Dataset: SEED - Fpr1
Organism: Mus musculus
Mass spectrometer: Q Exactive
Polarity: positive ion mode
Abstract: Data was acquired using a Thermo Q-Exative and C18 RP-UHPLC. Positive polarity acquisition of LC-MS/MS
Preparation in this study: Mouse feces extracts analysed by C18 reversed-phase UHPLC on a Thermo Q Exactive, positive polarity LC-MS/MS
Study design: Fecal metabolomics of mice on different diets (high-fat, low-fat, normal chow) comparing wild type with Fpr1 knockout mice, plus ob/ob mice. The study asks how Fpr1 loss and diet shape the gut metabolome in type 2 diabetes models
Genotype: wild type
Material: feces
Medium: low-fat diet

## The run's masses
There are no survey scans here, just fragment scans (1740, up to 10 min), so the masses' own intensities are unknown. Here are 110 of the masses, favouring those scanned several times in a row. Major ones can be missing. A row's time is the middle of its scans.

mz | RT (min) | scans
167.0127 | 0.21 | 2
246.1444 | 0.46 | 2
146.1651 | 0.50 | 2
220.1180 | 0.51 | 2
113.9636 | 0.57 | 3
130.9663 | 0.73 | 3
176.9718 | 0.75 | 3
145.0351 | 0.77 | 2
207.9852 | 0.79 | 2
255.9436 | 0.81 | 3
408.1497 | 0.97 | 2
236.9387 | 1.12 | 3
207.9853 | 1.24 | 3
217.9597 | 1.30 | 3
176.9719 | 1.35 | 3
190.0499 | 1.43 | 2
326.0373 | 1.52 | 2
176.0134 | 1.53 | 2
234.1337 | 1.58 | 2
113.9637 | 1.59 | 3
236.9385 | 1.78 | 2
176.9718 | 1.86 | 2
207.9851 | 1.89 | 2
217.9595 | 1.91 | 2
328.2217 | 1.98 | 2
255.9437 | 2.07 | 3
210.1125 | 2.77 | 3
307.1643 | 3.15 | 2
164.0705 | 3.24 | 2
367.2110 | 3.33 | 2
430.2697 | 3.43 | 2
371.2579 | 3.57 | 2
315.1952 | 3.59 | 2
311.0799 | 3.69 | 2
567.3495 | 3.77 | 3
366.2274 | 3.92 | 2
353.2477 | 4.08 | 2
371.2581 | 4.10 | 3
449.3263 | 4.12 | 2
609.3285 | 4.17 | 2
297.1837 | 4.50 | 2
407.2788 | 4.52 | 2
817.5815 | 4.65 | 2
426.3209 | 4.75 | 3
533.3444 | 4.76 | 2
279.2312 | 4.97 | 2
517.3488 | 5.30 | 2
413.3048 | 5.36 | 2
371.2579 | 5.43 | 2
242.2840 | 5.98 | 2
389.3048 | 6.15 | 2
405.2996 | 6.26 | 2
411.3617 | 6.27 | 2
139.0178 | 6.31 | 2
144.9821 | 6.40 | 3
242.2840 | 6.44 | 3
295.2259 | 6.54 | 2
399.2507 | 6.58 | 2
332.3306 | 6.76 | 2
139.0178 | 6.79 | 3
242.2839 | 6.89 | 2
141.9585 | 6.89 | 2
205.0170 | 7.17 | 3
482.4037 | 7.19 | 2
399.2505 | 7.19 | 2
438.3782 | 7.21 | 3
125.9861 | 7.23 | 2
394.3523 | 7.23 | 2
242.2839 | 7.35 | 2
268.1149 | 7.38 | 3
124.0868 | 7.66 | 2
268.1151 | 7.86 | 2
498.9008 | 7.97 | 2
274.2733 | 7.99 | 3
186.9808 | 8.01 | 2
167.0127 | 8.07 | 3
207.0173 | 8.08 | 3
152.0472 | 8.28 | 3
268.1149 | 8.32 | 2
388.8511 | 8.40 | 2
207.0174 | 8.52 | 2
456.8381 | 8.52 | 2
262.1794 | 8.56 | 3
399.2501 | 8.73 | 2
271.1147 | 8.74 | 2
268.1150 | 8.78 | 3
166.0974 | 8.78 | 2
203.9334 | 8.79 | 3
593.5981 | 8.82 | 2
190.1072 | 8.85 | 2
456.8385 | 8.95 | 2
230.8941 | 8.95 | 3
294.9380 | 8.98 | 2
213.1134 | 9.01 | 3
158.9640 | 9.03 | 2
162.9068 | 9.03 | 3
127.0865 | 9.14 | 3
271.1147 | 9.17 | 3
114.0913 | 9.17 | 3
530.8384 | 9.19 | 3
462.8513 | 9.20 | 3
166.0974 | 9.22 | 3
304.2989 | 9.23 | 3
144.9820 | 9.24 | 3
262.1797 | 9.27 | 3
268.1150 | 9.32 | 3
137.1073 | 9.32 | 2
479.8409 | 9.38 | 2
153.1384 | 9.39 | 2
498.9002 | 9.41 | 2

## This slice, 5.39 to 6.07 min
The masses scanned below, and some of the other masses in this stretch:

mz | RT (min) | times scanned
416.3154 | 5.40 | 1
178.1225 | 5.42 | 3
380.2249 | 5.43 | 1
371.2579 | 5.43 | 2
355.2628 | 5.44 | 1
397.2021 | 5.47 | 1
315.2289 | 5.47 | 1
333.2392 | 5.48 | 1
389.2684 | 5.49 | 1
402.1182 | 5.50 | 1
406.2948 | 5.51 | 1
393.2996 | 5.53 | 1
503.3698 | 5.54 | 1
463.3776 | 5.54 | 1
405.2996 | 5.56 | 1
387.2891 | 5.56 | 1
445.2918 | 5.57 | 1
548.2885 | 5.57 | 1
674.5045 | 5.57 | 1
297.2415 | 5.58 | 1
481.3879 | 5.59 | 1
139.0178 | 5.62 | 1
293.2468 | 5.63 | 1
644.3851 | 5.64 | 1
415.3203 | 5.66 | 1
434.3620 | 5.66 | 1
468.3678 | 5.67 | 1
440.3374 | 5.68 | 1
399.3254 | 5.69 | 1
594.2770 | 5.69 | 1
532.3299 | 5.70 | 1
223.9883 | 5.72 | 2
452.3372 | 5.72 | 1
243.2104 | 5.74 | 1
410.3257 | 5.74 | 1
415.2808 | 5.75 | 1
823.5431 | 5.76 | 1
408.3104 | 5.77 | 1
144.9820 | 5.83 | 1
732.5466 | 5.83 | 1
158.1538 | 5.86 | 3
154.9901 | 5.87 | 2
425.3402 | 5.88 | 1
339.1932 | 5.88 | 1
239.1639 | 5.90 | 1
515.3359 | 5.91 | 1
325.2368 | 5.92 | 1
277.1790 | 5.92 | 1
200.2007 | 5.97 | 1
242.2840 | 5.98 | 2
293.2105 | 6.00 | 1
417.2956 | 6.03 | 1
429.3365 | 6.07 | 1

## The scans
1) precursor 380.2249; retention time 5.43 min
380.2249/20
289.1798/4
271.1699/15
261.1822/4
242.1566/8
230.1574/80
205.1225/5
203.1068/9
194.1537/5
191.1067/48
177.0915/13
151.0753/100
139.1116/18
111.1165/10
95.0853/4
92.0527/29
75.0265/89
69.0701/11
Likely formula C21H33NO3S ([M+H]+, ion C21H34NO3S+). (p = 0.99). Likely class: Benzopyrans.
Ranked candidates for C21H33NO3S [M+H]+: CSCCNC(=O)C(C)CCCC1(C)CCc2cc(O)c(C)c(C)c2O1 (in silico) (21%); not listed (79%)
Assigned peaks: 69.0701: C5H9+; 75.0265: C3H7S+; 92.0527: C3H10NS+; 95.0853: C7H11+; 111.1165: C8H15+; 139.1116: C9H15O+; 151.0753: C9H11O2+; 177.0915: C11H13O2+; 191.1067: C12H15O2+; 194.1537: C12H20NO+; 203.1068: C13H15O2+; 205.1225: C13H17O2+; 230.1574: C12H24NOS+; 242.1566: C13H24NOS+; 271.1699: C18H23O2+; 289.1798: C18H25O3+ (loss of C3H9NS); 380.2249: C21H34NO3S+ (precursor)

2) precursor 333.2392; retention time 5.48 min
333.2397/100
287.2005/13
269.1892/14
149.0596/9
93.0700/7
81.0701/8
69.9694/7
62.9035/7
The ion is C19H34NaO3+. Another ion of the same compound would help confirm this.

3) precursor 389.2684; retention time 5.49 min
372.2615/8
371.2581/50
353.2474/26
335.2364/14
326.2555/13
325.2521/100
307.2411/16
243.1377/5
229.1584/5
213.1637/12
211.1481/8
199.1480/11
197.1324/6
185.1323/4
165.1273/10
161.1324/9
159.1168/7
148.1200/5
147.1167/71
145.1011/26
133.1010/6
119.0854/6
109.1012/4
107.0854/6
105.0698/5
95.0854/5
The ion is C24H37O4+. (p = 1.00). Likely class: Steroids and steroid derivatives.
Assigned peaks: 95.0854: C7H11+; 105.0698: C8H9+; 107.0854: C8H11+; 109.1012: C8H13+; 119.0854: C9H11+; 133.1010: C10H13+; 145.1011: C11H13+; 147.1167: C11H15+; 159.1168: C12H15+; 161.1324: C12H17+; 165.1273: C11H17O+; 185.1323: C14H17+; 197.1324: C15H17+; 199.1480: C15H19+; 211.1481: C16H19+; 213.1637: C16H21+; 229.1584: C16H21O+; 243.1377: C16H19O2+; 307.2411: C23H31+; 325.2521: C23H33O+ (loss of CH2O2 + H2O); 335.2364: C24H31O+ (loss of 3 H2O); 353.2474: C24H33O2+ (loss of 2 H2O); 371.2581: C24H35O3+ (loss of H2O)

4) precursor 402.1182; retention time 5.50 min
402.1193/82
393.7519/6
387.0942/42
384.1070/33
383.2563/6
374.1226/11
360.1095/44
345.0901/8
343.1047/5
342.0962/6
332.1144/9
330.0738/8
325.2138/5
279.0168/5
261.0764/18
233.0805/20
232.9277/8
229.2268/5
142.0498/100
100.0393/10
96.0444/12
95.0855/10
Likely CC(=O)c1c(O)c(C)c(O)c2c1OC1=CC(=O)C(=C(C)NCC(=O)O)C(=O)C12C (C20H19NO8, [M+H]+). (p = 0.80). Likely class: Carboxylic acids and derivatives.
Ranked candidates for C20H19NO8 [M+H]+: CC(=O)c1c(O)c(C)c(O)c2c1OC1=CC(=O)C(=C(C)NCC(=O)O)C(=O)C12C (80%); not listed (20%)
Assigned peaks: 95.0855: C7H11+; 96.0444: C5H6NO+; 100.0393: C4H6NO2+; 142.0498: C6H8NO3+; 233.0805: C13H13O4+; 261.0764: C14H13O5+; 342.0962: C18H16NO6+ (loss of C2H4O2); 374.1226: C19H20NO7+ (loss of CO); 384.1070: C20H18NO7+ (loss of H2O); 387.0942: C19H17NO8+•; 402.1193: C20H20NO8+ (precursor)

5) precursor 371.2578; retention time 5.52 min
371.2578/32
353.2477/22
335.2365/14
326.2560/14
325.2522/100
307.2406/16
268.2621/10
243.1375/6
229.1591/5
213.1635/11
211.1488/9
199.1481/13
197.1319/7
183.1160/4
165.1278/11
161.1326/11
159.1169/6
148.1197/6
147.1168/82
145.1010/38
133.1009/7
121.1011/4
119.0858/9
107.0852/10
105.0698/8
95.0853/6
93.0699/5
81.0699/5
The ion is C24H35O3+. (p = 1.00).
Assigned peaks: 81.0699: C6H9+; 93.0699: C7H9+; 95.0853: C7H11+; 105.0698: C8H9+; 107.0852: C8H11+; 119.0858: C9H11+; 121.1011: C9H13+; 133.1009: C10H13+; 145.1010: C11H13+; 147.1168: C11H15+; 159.1169: C12H15+; 161.1326: C12H17+; 165.1278: C11H17O+; 183.1160: C14H15+; 197.1319: C15H17+; 199.1481: C15H19+; 211.1488: C16H19+; 213.1635: C16H21+; 229.1591: C16H21O+; 243.1375: C16H19O2+; 325.2522: C23H33O+ (loss of CH2O2); 335.2365: C24H31O+ (loss of 2 H2O); 353.2477: C24H33O2+ (loss of H2O); 371.2578: C24H35O3+ (precursor)

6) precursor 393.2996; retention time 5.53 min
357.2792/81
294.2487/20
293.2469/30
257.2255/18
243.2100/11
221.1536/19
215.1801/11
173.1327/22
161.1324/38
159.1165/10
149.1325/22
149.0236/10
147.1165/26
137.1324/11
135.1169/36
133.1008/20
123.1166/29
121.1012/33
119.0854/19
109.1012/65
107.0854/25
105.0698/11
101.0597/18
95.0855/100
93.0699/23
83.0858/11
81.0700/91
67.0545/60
[M+H]+ of C24H40O4; a weak lead is Hyodeoxycholic acid, CC(CCC(=O)O)C1CCC2C3CC(O)C4CC(O)CCC4(C)C3CCC12C or something close to it. (p = 0.65).
Assigned peaks: 67.0545: C5H7+; 81.0700: C6H9+; 83.0858: C6H11+; 93.0699: C7H9+; 95.0855: C7H11+; 101.0597: C5H9O2+; 105.0698: C8H9+; 107.0854: C8H11+; 109.1012: C8H13+; 119.0854: C9H11+; 121.1012: C9H13+; 123.1166: C9H15+; 133.1008: C10H13+; 135.1169: C10H15+; 137.1324: C10H17+; 147.1165: C11H15+; 149.0236: C8H5O3+; 149.1325: C11H17+; 159.1165: C12H15+; 161.1324: C12H17+; 173.1327: C13H17+; 215.1801: C16H23+; 221.1536: C14H21O2+; 243.2100: C18H27+; 257.2255: C19H29+; 293.2469: C19H33O2+; 357.2792: C24H37O2+ (loss of 2 H2O)

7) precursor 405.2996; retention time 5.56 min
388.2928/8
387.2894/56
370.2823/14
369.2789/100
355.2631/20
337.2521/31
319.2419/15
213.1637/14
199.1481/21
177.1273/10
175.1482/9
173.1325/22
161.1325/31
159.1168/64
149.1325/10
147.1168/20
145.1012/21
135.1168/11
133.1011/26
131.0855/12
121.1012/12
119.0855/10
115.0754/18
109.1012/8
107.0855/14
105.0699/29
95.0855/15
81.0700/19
Likely COC(=O)CCC(C)C1CCC2C3CC(=O)C4CC(O)CCC4(C)C3CCC12C or a close isomer (C25H40O4, [M+H]+). (p = 0.90).
Ranked candidates for C25H40O4 [M+H]+: COC(=O)CCC(C)C1CCC2C3CC(=O)C4CC(O)CCC4(C)C3CCC12C (18%); COC(=O)CCC(C)C1CCC2C3C(=O)CC4CC(O)CCC4(C)C3CCC12C (11%); COC(=O)CCC(C)C1CCC2C3CCC4CC(O)CCC4(C)C34OC4CC12C (6%); COC(=O)CCC(C)C1CCC2C3CCC4COC(=O)CCC4(C)C3CCC12C (3%); COC(=O)CCC(C)C1CCC2C3CCC4CC(=O)CCC4(C)C3CC(O)C12C (3%); not listed (59%)
Assigned peaks: 81.0700: C6H9+; 95.0855: C7H11+; 105.0699: C8H9+; 107.0855: C8H11+; 109.1012: C8H13+; 115.0754: C6H11O2+; 119.0855: C9H11+; 121.1012: C9H13+; 131.0855: C10H11+; 133.1011: C10H13+; 135.1168: C10H15+; 145.1012: C11H13+; 147.1168: C11H15+; 149.1325: C11H17+; 159.1168: C12H15+; 161.1325: C12H17+; 173.1325: C13H17+; 175.1482: C13H19+; 177.1273: C12H17O+; 199.1481: C15H19+; 213.1637: C16H21+; 319.2419: C24H31+; 337.2521: C24H33O+; 355.2631: C24H35O2+; 369.2789: C25H37O2+ (loss of 2 H2O); 387.2894: C25H39O3+ (loss of H2O)

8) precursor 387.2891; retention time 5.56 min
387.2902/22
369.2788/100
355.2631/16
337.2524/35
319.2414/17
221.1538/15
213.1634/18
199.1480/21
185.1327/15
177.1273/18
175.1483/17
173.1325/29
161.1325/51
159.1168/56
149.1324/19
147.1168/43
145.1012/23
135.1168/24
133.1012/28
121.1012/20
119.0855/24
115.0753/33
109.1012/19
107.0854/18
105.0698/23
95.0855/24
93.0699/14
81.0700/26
Elutes with scan 7, and the two masses fit one molecule, C25H40O4, as [M+H]+ there and [M+H-H2O]+ here. That would make the ion C25H39O3+.
Assigned peaks: 81.0700: C6H9+; 93.0699: C7H9+; 95.0855: C7H11+; 105.0698: C8H9+; 107.0854: C8H11+; 109.1012: C8H13+; 115.0753: C6H11O2+; 119.0855: C9H11+; 121.1012: C9H13+; 133.1012: C10H13+; 135.1168: C10H15+; 145.1012: C11H13+; 147.1168: C11H15+; 149.1324: C11H17+; 159.1168: C12H15+; 161.1325: C12H17+; 173.1325: C13H17+; 175.1483: C13H19+; 177.1273: C12H17O+; 185.1327: C14H17+; 199.1480: C15H19+; 213.1634: C16H21+; 221.1538: C14H21O2+; 319.2414: C24H31+; 337.2524: C24H33O+; 355.2631: C24H35O2+ (loss of CH4O); 369.2788: C25H37O2+ (loss of H2O); 387.2902: C25H39O3+ (precursor)

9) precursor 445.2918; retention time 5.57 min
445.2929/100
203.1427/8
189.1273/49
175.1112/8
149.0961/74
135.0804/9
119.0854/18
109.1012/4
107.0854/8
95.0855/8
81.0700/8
Best ion formula, uncertain: C25H42NaO5+. Another ion of the same compound would help confirm this. (p = 0.54).
Assigned peaks: 81.0700: C6H9+; 95.0855: C7H11+; 107.0854: C8H11+; 109.1012: C8H13+; 119.0854: C9H11+; 135.0804: C9H11O+; 149.0961: C10H13O+; 175.1112: C12H15O+; 189.1273: C13H17O+; 203.1427: C14H19O+; 445.2929: C25H42NaO5+ (precursor)

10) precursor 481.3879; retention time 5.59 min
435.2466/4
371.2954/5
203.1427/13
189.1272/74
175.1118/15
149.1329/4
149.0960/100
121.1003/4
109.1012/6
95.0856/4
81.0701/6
Best ion formula, uncertain: C29H53O5+. (p = 0.71).
Assigned peaks: 81.0701: C6H9+; 95.0856: C7H11+; 109.1012: C8H13+; 121.1003: C9H13+; 149.0960: C10H13O+; 149.1329: C11H17+; 175.1118: C12H15O+; 189.1272: C13H17O+; 203.1427: C14H19O+

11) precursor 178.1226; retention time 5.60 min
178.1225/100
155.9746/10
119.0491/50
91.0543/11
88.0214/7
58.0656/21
The ion is C11H16NO+. (p = 1.00).
Ranked candidates for C11H16NO [M]+: (3-formylphenyl)methyl-trimethylazanium, C[N+](C)(C)Cc1cccc(C=O)c1 (34%); (2-formylphenyl)methyl-trimethylazanium, C[N+](C)(C)Cc1ccccc1C=O (27%); trimethyl(phenacyl)azanium, C[N+](C)(C)CC(=O)c1ccccc1 (16%); (4-formylphenyl)methyl-trimethylazanium, C[N+](C)(C)Cc1ccc(C=O)cc1 (4%); not listed (19%)
Assigned peaks: 58.0656: C3H8N+; 91.0543: C7H7+ (loss of C4H9NO); 119.0491: C8H7O+ (loss of C3H9N); 178.1225: C11H16NO+ (precursor)

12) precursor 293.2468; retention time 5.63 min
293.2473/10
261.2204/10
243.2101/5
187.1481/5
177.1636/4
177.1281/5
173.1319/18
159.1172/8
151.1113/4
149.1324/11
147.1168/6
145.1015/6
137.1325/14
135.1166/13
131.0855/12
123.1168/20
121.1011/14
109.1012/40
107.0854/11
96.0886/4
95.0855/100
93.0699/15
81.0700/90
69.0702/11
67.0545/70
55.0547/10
The ion is C19H33O2+. (p = 1.00). Likely class: Fatty Acyls.
Assigned peaks: 55.0547: C4H7+; 67.0545: C5H7+; 69.0702: C5H9+; 81.0700: C6H9+; 93.0699: C7H9+; 95.0855: C7H11+; 107.0854: C8H11+; 109.1012: C8H13+; 121.1011: C9H13+; 123.1168: C9H15+; 131.0855: C10H11+; 135.1166: C10H15+; 137.1325: C10H17+; 145.1015: C11H13+; 147.1168: C11H15+; 149.1324: C11H17+; 151.1113: C10H15O+; 159.1172: C12H15+; 177.1281: C12H17O+; 177.1636: C13H21+; 243.2101: C18H27+; 261.2204: C18H29O+ (loss of CH4O); 293.2473: C19H33O2+ (precursor)

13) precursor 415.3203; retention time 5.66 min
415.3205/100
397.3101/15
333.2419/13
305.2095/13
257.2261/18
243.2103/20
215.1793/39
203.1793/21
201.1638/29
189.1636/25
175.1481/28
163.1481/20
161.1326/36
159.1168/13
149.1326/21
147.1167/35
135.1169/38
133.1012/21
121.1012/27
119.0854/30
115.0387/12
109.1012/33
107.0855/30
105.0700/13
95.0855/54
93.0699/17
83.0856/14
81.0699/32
The ion is C27H43O3+. (p = 1.00).
Assigned peaks: 81.0699: C6H9+; 83.0856: C6H11+; 93.0699: C7H9+; 95.0855: C7H11+; 105.0700: C8H9+; 107.0855: C8H11+; 109.1012: C8H13+; 115.0387: C5H7O3+; 119.0854: C9H11+; 121.1012: C9H13+; 133.1012: C10H13+; 135.1169: C10H15+; 147.1167: C11H15+; 149.1326: C11H17+; 159.1168: C12H15+; 161.1326: C12H17+; 163.1481: C12H19+; 175.1481: C13H19+; 189.1636: C14H21+; 201.1638: C15H21+; 203.1793: C15H23+; 215.1793: C16H23+; 243.2103: C18H27+; 257.2261: C19H29+; 333.2419: C21H33O3+ (loss of C6H10); 397.3101: C27H41O2+ (loss of H2O); 415.3205: C27H43O3+ (precursor)

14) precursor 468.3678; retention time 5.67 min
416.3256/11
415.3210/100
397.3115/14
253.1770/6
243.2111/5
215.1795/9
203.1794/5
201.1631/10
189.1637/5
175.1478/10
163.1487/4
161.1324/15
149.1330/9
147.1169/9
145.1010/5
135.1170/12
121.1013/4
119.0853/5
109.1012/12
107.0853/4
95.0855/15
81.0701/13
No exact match. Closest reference: ChenoDeoxyCholic acid, CC(CCC(=O)O)C1CCC2C3C(O)CC4CC(O)CCC4(C)C3CCC12C ([M+NH4]+ 410.3265), shifted by +58.0419 (+C3H6O). That gives C27H46O5 ([M+NH4]+). The formula is firmer than the structure.
Assigned peaks: 81.0701: C6H9+; 95.0855: C7H11+; 107.0853: C8H11+; 109.1012: C8H13+; 119.0853: C9H11+; 121.1013: C9H13+; 135.1170: C10H15+; 145.1010: C11H13+; 147.1169: C11H15+; 149.1330: C11H17+; 161.1324: C12H17+; 163.1487: C12H19+; 175.1478: C13H19+; 189.1637: C14H21+; 201.1631: C15H21+; 215.1795: C16H23+; 243.2111: C18H27+; 397.3115: C27H41O2+; 415.3210: C27H43O3+ (loss of 2 H2O + NH3)

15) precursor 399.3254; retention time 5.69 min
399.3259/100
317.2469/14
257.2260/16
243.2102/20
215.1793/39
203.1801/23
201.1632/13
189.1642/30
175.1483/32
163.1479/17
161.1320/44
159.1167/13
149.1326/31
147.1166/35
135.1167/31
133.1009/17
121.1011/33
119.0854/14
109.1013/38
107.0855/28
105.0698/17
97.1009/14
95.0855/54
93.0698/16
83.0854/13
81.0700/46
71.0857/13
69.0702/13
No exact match. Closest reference: ChenoDeoxyCholic acid, CC(CCC(=O)O)C1CCC2C3C(O)CC4CC(O)CCC4(C)C3CCC12C ([M+H-2H2O]+ 357.2788), shifted by +42.0470 (+C3H6). Ion formula C27H43O2+. Treat the relationship as a lead only.
Assigned peaks: 81.0700: C6H9+; 83.0854: C6H11+; 93.0698: C7H9+; 95.0855: C7H11+; 97.1009: C7H13+; 105.0698: C8H9+; 107.0855: C8H11+; 109.1013: C8H13+; 119.0854: C9H11+; 121.1011: C9H13+; 133.1009: C10H13+; 135.1167: C10H15+; 147.1166: C11H15+; 149.1326: C11H17+; 159.1167: C12H15+; 161.1320: C12H17+; 163.1479: C12H19+; 175.1483: C13H19+; 189.1642: C14H21+; 201.1632: C15H21+; 203.1801: C15H23+; 215.1793: C16H23+; 243.2102: C18H27+; 257.2260: C19H29+; 317.2469: C21H33O2+ (loss of C6H10); 399.3259: C27H43O2+ (precursor)

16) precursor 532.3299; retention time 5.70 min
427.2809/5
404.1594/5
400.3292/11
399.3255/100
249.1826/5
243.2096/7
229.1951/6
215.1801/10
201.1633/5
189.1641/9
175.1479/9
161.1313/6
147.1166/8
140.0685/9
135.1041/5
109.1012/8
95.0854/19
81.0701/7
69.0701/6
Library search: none. Formula: undetermined. Fragments with one fitting formula: 147.1166 C11H15+, 109.1012 C8H13+, 95.0854 C7H11+, 81.0701 C6H9+, 69.0701 C5H9+.

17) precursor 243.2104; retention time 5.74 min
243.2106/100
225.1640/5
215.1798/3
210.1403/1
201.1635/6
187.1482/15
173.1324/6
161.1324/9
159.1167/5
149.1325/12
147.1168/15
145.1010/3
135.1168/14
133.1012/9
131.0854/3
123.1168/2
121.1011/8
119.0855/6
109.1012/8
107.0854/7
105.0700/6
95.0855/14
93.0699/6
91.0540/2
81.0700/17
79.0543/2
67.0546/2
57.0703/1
The ion is C18H27+. (p = 1.00).
Assigned peaks: 57.0703: C4H9+; 67.0546: C5H7+; 79.0543: C6H7+; 81.0700: C6H9+; 91.0540: C7H7+; 93.0699: C7H9+; 95.0855: C7H11+; 105.0700: C8H9+; 107.0854: C8H11+; 109.1012: C8H13+; 119.0855: C9H11+; 121.1011: C9H13+; 123.1168: C9H15+; 131.0854: C10H11+; 133.1012: C10H13+; 135.1168: C10H15+; 145.1010: C11H13+ (loss of C7H14); 147.1168: C11H15+ (loss of C7H12); 149.1325: C11H17+ (loss of C7H10); 159.1167: C12H15+ (loss of C6H12); 161.1324: C12H17+ (loss of C6H10); 173.1324: C13H17+ (loss of C5H10); 187.1482: C14H19+ (loss of C4H8); 201.1635: C15H21+ (loss of C3H6); 215.1798: C16H23+ (loss of C2H4); 243.2106: C18H27+ (precursor)

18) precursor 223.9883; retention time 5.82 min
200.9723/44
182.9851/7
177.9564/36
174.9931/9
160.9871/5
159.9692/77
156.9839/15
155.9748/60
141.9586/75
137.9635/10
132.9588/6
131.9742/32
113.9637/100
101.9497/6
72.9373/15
Reads as inorganic or metal-containing ion. (p = 0.80)

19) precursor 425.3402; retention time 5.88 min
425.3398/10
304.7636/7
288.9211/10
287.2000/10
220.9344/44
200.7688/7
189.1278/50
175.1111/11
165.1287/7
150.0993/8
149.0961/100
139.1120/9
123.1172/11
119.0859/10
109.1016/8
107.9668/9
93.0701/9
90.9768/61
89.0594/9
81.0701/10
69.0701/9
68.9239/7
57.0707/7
Likely formula C29H44O2 ([M+H]+, ion C29H45O2+). (p = 0.85).
Ranked candidates for C29H44O2 [M+H]+: alpha-Tocotrienol, CC(C)=CCCC(C)=CCCC(C)=CCCC1(C)CCc2c(C)c(O)c(C)c(C)c2O1 (41%); not listed (59%)
Assigned peaks: 57.0707: C4H9+; 69.0701: C5H9+; 81.0701: C6H9+; 93.0701: C7H9+; 109.1016: C8H13+; 119.0859: C9H11+; 123.1172: C9H15+; 139.1120: C9H15O+; 149.0961: C10H13O+; 175.1111: C12H15O+; 189.1278: C13H17O+; 287.2000: C19H27O2+; 425.3398: C29H45O2+ (precursor)

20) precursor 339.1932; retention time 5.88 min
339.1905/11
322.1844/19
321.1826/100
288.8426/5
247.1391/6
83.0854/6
Likely formula C20H28O3 ([M+Na]+, ion C20H28NaO3+). (p = 0.77).
Ranked candidates for C20H28O3 [M+Na]+: CC(C)(O)c1ccc2c(c1)CCC1C(C)(C(=O)O)CCCC21C (48%); CC(C)c1ccc2c(c1)C(O)CC1C(C)(C(=O)O)CCCC21C (13%); not listed (39%)
Assigned peaks: 83.0854: C6H11+; 321.1826: C20H26NaO2+ (loss of H2O); 339.1905: C20H28NaO3+ (precursor)

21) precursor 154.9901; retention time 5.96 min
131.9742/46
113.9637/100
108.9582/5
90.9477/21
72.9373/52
Reads as inorganic or metal-containing ion. (p = 0.80)

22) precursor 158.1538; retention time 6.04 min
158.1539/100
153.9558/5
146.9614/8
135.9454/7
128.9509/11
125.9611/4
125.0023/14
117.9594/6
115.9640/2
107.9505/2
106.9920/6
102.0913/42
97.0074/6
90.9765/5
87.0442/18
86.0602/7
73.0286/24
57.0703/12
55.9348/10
Likely formula C9H19NO ([M+H]+, ion C9H20NO+).

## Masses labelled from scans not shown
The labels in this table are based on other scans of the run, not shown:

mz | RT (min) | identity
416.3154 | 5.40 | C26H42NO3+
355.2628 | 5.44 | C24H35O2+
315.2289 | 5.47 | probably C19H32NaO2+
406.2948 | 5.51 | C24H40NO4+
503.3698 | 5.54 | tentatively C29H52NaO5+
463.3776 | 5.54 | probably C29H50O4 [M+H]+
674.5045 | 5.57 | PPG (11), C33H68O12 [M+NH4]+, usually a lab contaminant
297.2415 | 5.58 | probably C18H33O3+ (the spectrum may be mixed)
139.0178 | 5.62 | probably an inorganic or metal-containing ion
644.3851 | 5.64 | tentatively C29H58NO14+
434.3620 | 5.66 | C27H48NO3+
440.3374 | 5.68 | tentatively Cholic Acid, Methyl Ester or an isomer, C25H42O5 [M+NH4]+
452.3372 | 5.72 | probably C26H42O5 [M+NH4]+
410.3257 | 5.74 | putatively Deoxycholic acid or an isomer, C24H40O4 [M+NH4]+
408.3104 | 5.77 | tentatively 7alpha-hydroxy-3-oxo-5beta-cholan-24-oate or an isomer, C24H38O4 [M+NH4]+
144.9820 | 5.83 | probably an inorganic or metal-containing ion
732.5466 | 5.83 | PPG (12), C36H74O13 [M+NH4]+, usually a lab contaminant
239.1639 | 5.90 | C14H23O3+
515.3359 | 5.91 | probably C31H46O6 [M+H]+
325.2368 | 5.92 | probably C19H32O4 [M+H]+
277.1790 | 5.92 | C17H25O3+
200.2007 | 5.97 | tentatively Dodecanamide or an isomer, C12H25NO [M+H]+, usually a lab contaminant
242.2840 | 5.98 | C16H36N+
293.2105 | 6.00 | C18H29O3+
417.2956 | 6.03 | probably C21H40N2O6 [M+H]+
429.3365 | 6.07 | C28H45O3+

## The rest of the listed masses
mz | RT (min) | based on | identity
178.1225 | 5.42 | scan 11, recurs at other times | C11H16NO+ (perhaps background, or a peak's tail)
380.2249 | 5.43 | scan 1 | probably C21H33NO3S [M+H]+
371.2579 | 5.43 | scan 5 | C24H35O3+
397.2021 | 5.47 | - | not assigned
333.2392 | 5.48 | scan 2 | probably C19H34NaO3+
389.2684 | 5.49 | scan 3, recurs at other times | C24H37O4+ (perhaps background, or a peak's tail)
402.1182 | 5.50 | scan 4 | likely CC(=O)c1c(O)c(C)c(O)c2c1OC1=CC(=O)C(=C(C)NCC(=O)O)C(=O)C12C, C20H19NO8 [M+H]+
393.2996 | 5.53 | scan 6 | tentatively Hyodeoxycholic acid or an isomer, C24H40O4 [M+H]+
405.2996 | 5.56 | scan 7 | likely COC(=O)CCC(C)C1CCC2C3CC(=O)C4CC(O)CCC4(C)C3CCC12C or an isomer, C25H40O4 [M+H]+
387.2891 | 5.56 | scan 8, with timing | probably [M+H-H2O]+ of the molecule that gives 405.2996 (C25H40O4)
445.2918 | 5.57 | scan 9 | tentatively C25H42NaO5+
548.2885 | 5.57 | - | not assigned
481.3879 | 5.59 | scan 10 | tentatively C29H53O5+
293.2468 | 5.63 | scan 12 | C19H33O2+
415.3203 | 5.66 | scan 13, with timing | probably [M+H-2H2O]+ of the molecule that gives 468.3678 (C27H46O5)
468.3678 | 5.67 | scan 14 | probably C27H46O5 [M+NH4]+
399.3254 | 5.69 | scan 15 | C27H43O2+
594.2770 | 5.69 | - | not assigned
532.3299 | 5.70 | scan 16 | not assigned
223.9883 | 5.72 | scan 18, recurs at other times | probably an inorganic or metal-containing ion (perhaps background, or a peak's tail)
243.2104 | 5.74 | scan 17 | C18H27+
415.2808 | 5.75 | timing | probably [M+Na]+ of the molecule that gives 410.3257 (putatively Deoxycholic acid or an isomer)
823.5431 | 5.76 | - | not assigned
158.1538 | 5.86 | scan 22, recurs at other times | probably C9H19NO [M+H]+ (perhaps background, or a peak's tail)
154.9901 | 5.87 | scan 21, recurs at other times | probably an inorganic or metal-containing ion (perhaps background, or a peak's tail)
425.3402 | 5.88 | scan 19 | probably C29H44O2 [M+H]+
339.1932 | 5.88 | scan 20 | probably C20H28O3 [M+Na]+

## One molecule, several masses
- At 5.56 min, 2 masses probably come from one molecule, likely COC(=O)CCC(C)C1CCC2C3CC(=O)C4CC(O)CCC4(C)C3CCC12C or an isomer (C25H40O4): 405.2996 [M+H]+ and 387.2891 [M+H-H2O]+.
- At 5.67 min, 2 masses probably come from one molecule, C27H46O5: 468.3678 [M+NH4]+ and 415.3203 [M+H-2H2O]+.
- At 5.74 min, 2 masses probably come from one molecule, putatively Deoxycholic acid or an isomer (C24H40O4): 410.3257 [M+NH4]+ and 415.2808 [M+Na]+.